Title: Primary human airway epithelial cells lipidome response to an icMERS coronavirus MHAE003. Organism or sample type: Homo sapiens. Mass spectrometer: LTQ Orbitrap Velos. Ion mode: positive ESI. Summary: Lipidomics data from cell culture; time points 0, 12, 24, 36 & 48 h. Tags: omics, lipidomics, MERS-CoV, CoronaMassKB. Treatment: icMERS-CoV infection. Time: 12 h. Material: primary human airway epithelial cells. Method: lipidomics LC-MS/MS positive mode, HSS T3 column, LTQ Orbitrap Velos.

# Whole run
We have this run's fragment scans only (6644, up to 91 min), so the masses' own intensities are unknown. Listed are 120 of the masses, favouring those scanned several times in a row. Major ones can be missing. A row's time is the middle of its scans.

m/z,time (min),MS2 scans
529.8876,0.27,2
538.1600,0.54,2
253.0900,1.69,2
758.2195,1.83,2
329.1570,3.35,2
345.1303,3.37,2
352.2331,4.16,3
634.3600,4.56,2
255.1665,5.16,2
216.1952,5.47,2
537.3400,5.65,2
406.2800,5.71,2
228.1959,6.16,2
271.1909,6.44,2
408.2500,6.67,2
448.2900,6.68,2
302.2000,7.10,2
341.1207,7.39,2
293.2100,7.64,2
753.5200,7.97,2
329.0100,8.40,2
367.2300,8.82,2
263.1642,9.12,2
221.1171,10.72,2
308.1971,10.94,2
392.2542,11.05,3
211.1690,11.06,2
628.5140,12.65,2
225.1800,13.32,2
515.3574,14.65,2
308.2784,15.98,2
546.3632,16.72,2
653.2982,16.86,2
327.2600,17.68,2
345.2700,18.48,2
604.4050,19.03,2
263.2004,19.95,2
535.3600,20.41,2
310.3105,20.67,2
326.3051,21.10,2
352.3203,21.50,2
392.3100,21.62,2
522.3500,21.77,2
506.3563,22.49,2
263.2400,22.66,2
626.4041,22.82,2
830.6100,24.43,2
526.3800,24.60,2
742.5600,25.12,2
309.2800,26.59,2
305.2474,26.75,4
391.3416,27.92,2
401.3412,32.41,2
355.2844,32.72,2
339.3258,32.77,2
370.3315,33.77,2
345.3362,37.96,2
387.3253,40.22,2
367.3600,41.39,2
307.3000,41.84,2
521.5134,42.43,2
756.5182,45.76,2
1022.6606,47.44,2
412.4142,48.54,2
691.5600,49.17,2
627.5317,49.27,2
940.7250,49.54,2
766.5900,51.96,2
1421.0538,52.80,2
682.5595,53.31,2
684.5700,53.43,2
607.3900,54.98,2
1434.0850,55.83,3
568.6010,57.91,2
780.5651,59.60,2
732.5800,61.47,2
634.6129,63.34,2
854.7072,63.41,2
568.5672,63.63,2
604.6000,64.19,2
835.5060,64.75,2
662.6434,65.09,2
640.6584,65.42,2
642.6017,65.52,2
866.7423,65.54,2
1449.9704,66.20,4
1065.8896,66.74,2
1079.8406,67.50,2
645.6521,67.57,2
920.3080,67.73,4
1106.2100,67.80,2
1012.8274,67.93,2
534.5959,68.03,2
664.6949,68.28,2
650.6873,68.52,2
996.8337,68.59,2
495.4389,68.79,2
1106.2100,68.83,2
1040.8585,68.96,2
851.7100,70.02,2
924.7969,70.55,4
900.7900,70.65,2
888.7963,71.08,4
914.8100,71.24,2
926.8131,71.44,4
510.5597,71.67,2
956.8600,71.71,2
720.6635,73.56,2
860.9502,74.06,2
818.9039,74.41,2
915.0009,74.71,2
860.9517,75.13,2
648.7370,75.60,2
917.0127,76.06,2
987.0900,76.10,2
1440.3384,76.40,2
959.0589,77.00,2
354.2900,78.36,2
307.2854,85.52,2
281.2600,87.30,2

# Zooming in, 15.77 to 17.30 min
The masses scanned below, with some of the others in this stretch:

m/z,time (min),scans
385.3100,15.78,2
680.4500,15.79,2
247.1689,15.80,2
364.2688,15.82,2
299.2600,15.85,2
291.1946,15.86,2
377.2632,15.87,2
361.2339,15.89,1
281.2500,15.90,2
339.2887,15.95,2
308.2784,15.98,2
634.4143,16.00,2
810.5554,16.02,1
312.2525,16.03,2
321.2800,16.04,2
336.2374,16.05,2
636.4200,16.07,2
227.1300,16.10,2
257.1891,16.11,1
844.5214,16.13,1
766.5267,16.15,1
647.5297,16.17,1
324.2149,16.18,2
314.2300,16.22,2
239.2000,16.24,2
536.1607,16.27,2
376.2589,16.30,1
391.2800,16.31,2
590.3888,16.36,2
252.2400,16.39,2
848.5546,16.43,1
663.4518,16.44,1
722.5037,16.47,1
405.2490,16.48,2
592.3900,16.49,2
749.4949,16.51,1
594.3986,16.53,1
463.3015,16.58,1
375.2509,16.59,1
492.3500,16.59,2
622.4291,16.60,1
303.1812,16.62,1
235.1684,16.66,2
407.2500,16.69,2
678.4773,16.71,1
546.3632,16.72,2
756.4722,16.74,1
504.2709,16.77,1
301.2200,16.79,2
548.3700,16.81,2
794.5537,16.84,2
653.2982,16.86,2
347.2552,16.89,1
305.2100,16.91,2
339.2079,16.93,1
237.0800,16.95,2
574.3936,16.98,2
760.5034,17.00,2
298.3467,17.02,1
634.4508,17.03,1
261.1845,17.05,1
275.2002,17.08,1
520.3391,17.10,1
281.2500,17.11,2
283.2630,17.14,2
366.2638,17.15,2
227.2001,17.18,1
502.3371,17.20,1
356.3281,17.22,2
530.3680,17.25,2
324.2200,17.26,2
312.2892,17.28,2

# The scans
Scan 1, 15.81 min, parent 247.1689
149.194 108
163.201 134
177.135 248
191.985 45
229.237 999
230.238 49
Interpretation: Composition C16H23O2+; not identified further. This scan alone may not settle the call. Much of the strong signal is not assigned to this ion.

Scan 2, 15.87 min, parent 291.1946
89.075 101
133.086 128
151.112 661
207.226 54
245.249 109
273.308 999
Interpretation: Composition C18H27O3+; not identified further. This scan alone may not settle the call. Much of the strong signal is not assigned to this ion.

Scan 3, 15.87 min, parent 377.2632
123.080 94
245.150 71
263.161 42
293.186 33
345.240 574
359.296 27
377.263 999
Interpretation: Tentative formulas, best first: C18H37N2O6+, score 0.19.

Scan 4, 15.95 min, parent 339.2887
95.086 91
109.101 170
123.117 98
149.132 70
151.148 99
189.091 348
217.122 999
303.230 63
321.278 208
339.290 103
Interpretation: Composition C21H39O3+; not identified further. Much of the strong signal is not assigned to this ion.

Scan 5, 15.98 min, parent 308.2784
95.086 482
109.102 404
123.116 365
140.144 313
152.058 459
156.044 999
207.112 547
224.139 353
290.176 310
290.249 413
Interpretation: By mass alone: 95.086 C7H11+.

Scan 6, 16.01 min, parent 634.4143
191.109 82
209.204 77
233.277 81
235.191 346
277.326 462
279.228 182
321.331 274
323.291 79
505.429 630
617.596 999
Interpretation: Composition C32H60NO11+; not identified further. This scan alone may not settle the call. Much of the strong signal is not assigned to this ion.

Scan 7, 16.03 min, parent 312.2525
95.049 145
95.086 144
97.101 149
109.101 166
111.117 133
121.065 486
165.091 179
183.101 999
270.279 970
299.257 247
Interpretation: Best ion formula, uncertain: C18H34NO3+. This scan alone may not settle the call.
Fragment ions: 183.101 C10H15O3+ (C8H19N lost); 165.091 C10H13O2+; 121.065 C8H9O+; 111.117 C8H15+; 109.101 C8H13+; 97.101 C7H13+; 95.086 C7H11+; 95.049 C6H7O+

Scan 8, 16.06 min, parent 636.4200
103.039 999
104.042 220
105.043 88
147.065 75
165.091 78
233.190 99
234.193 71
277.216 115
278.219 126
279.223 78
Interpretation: Best ion formula, uncertain: C32H60NO11+. The selected precursor is its M+2 isotope peak.

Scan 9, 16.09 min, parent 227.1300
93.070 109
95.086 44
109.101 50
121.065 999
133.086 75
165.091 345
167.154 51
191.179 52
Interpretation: By mass alone: 167.154 C10H19N2+, 109.101 C8H13+, 93.070 C7H9+.

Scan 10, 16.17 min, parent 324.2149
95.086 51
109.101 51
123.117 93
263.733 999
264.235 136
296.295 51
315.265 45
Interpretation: By mass alone: 123.117 C9H15+, 109.101 C8H13+, 95.086 C7H11+.

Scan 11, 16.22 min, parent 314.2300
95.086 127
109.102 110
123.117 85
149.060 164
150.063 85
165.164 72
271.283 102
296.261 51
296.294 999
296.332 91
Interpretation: By mass alone: 109.102 C8H13+, 95.086 C7H11+.

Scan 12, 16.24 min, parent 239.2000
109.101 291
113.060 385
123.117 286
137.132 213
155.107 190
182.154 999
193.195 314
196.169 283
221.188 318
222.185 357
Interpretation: C15H27O2+; most likely C15H26O2 as [M+H]+. No structure assigned.
Fragment ions: 193.195 C14H25+ (CH2O2 lost); 155.107 C9H15O2+ (C6H12 lost); 137.132 C10H17+ (C5H10O2 lost); 123.117 C9H15+ (C6H12O2 lost); 113.060 C6H9O2+ (C9H18 lost); 109.101 C8H13+ (C7H14O2 lost)

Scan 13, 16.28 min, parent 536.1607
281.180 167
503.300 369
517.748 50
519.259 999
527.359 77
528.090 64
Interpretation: Likely siloxane background ion. This scan alone may not settle the call.

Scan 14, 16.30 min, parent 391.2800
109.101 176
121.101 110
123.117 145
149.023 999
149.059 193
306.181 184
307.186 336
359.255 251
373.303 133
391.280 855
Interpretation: Precursor loses CH4O to 359.255. By mass alone: 123.117 C9H15+, 121.101 C9H13+, 109.101 C8H13+.

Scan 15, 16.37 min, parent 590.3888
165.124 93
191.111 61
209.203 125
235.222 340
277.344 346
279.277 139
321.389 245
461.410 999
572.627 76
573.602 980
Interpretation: Composition C30H56NO10+; not identified further. This scan alone may not settle the call. Much of the strong signal is not assigned to this ion.

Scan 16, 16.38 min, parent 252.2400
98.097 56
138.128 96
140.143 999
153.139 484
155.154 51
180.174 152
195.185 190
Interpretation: C15H30N3+; most likely C15H29N3 as [M+H]+. No structure assigned.
Fragment ions: 195.185 C12H23N2+ (C3H7N lost); 180.174 C12H22N+ (C3H8N2 lost); 155.154 C9H19N2+ (C6H11N lost); 153.139 C9H17N2+ (C6H13N lost); 140.143 C9H18N+ (C6H12N2 lost); 138.128 C9H16N+ (C6H14N2 lost); 98.097 C6H12N+ (C9H18N2 lost)

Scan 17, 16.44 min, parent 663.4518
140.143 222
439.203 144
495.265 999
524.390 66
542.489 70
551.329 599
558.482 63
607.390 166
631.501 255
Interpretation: [M+H]+ of C42H63O4P, probably Tris(2,4-di-tert-butylphenyl)phosphate, CC(C)(C)c1ccc(OP(=O)(Oc2ccc(C(C)(C)C)cc2C(C)(C)C)Oc2ccc(C(C)(C)C)cc2C(C)(C)C)c(C(C)(C)C)c1. Class: Organic phosphoric acids and derivatives.
Fragment ions: 607.390 C38H56O4P+ (C4H8 lost); 551.329 C34H48O4P+ (C8H16 lost); 495.265 C30H40O4P+ (C12H24 lost); 439.203 C26H32O4P+
Chance of each structure for C42H63O4P [M+H]+: Tris(2,4-di-tert-butylphenyl)phosphate, CC(C)(C)c1ccc(OP(=O)(Oc2ccc(C(C)(C)C)cc2C(C)(C)C)Oc2ccc(C(C)(C)C)cc2C(C)(C)C)c(C(C)(C)C)c1 (77%); tris(3,5-ditert-butylphenyl) phosphate, CC(C)(C)c1cc(OP(=O)(Oc2cc(C(C)(C)C)cc(C(C)(C)C)c2)Oc2cc(C(C)(C)C)cc(C(C)(C)C)c2)cc(C(C)(C)C)c1 (4%); something else (19%)

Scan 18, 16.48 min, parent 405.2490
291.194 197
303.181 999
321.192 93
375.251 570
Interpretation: Tentative formulas, best first: C21H33N4O4+, score 0.20.

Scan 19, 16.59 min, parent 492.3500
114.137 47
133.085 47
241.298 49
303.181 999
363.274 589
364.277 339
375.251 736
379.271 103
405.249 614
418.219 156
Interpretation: Tentative formulas, best first: C25H50NO8+, score 0.10.

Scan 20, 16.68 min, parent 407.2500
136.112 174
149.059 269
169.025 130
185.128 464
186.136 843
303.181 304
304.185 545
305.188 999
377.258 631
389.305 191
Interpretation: By mass alone: 136.112 C9H14N+.

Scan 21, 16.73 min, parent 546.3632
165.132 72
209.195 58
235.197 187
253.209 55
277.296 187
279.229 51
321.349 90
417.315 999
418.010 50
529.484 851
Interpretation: Composition C28H52NO9+; not identified further. This scan alone may not settle the call. Much of the strong signal is not assigned to this ion.

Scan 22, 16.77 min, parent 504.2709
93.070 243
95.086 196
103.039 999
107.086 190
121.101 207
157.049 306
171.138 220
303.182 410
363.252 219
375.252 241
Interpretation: Precursor loses C2H8NO4P to 363.252. By mass alone: 121.101 C9H13+, 107.086 C8H11+, 103.039 C4H7O3+, 95.086 C7H11+, 93.070 C7H9+. Tentative formulas, best first: C24H43NO8P+, score 0.34.

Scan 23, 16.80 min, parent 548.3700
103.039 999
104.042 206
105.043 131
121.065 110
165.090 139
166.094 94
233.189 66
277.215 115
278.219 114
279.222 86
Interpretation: Best ion formula, uncertain: C28H55NO7P+. This scan alone may not settle the call.
Fragment ions: 277.215 C18H29O2+; 233.189 C16H25O+; 165.090 C10H13O2+; 121.065 C8H9O+; 103.039 C4H7O3+

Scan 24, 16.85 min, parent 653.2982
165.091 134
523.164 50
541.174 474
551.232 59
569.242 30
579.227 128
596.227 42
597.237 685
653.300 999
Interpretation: Precursor loses C4H8 to 597.237. Tentative formulas, best first: C29H49O16+, score 0.84. If right, neutral C29H48O16, [M+H]+. If C29H49O16+: assigned product ions: 597.237 C25H41O16+, 579.227 C25H39O15+, 569.242 C24H41O15+, 551.232 C24H39O14+, 541.174 C21H33O16+, 523.164 C21H31O15+, 165.091 C10H13O2+.

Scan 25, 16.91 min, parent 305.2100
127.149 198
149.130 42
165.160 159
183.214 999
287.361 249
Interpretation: Composition C19H29O3+; not identified further. This scan alone may not settle the call. Much of the strong signal is not assigned to this ion.

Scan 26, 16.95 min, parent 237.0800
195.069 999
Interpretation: Precursor loses C2H2O to 195.069. Tentative formulas, best first: C9H17O5S+, score 0.11.

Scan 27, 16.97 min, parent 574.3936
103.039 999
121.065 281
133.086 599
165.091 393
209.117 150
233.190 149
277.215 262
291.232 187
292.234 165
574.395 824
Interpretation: Best ion formula, uncertain: C30H56NO9+.
Fragment ions: 574.395 precursor; 291.232 C19H31O2+; 277.215 C18H29O2+; 233.190 C16H25O+; 209.117 C12H17O3+; 165.091 C10H13O2+; 133.086 C6H13O3+; 121.065 C8H9O+; 103.039 C4H7O3+

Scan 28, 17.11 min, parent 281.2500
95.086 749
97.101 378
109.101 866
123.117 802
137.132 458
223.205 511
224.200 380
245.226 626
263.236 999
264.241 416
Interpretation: Unassigned.

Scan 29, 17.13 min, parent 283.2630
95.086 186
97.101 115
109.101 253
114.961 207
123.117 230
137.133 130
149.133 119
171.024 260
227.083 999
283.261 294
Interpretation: C18H35O2+; most likely C18H34O2 as [M+H]+. No structure assigned.

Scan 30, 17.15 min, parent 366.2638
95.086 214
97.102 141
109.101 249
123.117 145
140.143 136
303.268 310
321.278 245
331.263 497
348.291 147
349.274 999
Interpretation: Composition C21H36NO4+; not identified further. This scan alone may not settle the call.

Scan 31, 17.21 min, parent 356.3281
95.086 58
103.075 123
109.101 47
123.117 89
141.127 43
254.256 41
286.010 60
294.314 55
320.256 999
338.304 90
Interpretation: By mass alone: 123.117 C9H15+, 95.086 C7H11+.

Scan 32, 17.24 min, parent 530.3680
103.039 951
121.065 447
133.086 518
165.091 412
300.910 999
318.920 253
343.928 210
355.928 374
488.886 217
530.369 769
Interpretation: Best ion formula, uncertain: C28H52NO8+.
Fragment ions: 530.369 precursor; 165.091 C10H13O2+; 121.065 C8H9O+; 103.039 C4H7O3+

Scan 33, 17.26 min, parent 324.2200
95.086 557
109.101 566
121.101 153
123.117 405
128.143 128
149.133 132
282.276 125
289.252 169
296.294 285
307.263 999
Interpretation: By mass alone: 149.133 C11H17+, 128.143 C8H18N+, 123.117 C9H15+, 121.101 C9H13+, 109.101 C8H13+, 95.086 C7H11+.

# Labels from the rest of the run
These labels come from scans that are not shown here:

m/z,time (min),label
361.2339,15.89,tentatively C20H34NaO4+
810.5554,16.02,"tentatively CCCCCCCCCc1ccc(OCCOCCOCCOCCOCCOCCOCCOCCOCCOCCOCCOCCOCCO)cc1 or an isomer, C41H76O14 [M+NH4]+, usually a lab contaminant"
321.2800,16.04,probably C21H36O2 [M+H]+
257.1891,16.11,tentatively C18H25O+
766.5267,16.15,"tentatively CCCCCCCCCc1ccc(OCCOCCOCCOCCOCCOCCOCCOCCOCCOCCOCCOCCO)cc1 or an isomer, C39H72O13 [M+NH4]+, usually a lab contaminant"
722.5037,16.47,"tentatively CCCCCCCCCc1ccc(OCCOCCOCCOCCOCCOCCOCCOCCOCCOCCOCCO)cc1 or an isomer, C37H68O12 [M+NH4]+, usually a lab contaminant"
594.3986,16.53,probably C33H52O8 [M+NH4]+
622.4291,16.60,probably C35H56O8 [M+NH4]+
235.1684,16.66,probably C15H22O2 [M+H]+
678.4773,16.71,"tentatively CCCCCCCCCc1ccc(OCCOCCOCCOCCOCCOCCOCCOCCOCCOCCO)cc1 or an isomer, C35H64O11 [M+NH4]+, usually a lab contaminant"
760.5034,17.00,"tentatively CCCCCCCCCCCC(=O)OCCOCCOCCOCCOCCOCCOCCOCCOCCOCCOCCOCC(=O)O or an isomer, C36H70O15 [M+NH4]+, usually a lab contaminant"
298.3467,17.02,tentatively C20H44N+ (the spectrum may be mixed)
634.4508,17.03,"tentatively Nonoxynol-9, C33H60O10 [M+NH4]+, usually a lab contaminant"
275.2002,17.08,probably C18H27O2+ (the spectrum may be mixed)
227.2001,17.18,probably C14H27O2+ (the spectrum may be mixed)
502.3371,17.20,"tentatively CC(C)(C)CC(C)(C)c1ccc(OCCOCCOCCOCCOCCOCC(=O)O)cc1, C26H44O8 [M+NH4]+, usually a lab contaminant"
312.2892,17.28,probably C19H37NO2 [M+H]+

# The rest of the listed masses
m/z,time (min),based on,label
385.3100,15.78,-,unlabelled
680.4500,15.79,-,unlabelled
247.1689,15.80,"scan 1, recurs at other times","probably C16H23O2+ (the spectrum may be mixed) (perhaps background, or a peak's tail)"
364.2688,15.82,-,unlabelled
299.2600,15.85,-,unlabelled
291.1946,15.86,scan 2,probably C18H27O3+ (the spectrum may be mixed)
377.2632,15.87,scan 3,unlabelled
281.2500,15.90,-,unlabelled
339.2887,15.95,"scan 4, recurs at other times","probably C21H39O3+ (the spectrum may be mixed) (perhaps background, or a peak's tail)"
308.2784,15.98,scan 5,unlabelled
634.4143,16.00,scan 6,"probably C32H60NO11+ (the spectrum may be mixed), in a PEG-type series, so probably a contaminant"
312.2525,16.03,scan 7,tentatively C18H34NO3+
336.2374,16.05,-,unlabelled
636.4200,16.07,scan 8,perhaps an isotope peak of C32H60NO11+
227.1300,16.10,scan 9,unlabelled
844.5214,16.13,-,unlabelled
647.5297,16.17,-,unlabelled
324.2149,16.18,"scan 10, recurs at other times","unlabelled (perhaps background, or a peak's tail)"
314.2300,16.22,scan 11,unlabelled
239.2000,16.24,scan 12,probably C15H26O2 [M+H]+
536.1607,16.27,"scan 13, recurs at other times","probably a siloxane background ion (perhaps background, or a peak's tail)"
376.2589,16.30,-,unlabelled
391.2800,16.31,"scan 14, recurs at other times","unlabelled (perhaps background, or a peak's tail)"
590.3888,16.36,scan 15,"probably C30H56NO10+ (the spectrum may be mixed), in a PEG-type series, so probably a contaminant"
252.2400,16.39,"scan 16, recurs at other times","probably C15H29N3 [M+H]+ (perhaps background, or a peak's tail)"
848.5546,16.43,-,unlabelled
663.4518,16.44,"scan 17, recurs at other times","likely Tris(2,4-di-tert-butylphenyl)phosphate, C42H63O4P [M+H]+, usually a lab contaminant (perhaps background, or a peak's tail)"
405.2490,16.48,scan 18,unlabelled
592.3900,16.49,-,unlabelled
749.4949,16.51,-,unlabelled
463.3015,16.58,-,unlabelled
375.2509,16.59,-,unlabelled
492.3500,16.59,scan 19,unlabelled
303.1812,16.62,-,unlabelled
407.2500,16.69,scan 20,unlabelled
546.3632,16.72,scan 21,"probably C28H52NO9+ (the spectrum may be mixed), in a PEG-type series, so probably a contaminant"
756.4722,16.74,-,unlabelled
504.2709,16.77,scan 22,unlabelled
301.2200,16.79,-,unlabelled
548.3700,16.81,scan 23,tentatively C28H55NO7P+
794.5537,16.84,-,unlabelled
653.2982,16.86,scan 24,unlabelled
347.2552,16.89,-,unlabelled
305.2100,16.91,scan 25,probably C19H29O3+ (the spectrum may be mixed)
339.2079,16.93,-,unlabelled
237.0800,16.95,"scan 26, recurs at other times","unlabelled (perhaps background, or a peak's tail)"
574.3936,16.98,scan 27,tentatively C30H56NO9+
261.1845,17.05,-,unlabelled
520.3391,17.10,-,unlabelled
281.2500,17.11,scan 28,unlabelled
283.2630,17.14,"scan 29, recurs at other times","probably C18H34O2 [M+H]+ (perhaps background, or a peak's tail)"
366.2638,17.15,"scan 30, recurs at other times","probably C21H36NO4+ (perhaps background, or a peak's tail)"
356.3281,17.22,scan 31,unlabelled
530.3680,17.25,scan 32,tentatively C28H52NO8+
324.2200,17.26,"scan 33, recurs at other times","unlabelled (perhaps background, or a peak's tail)"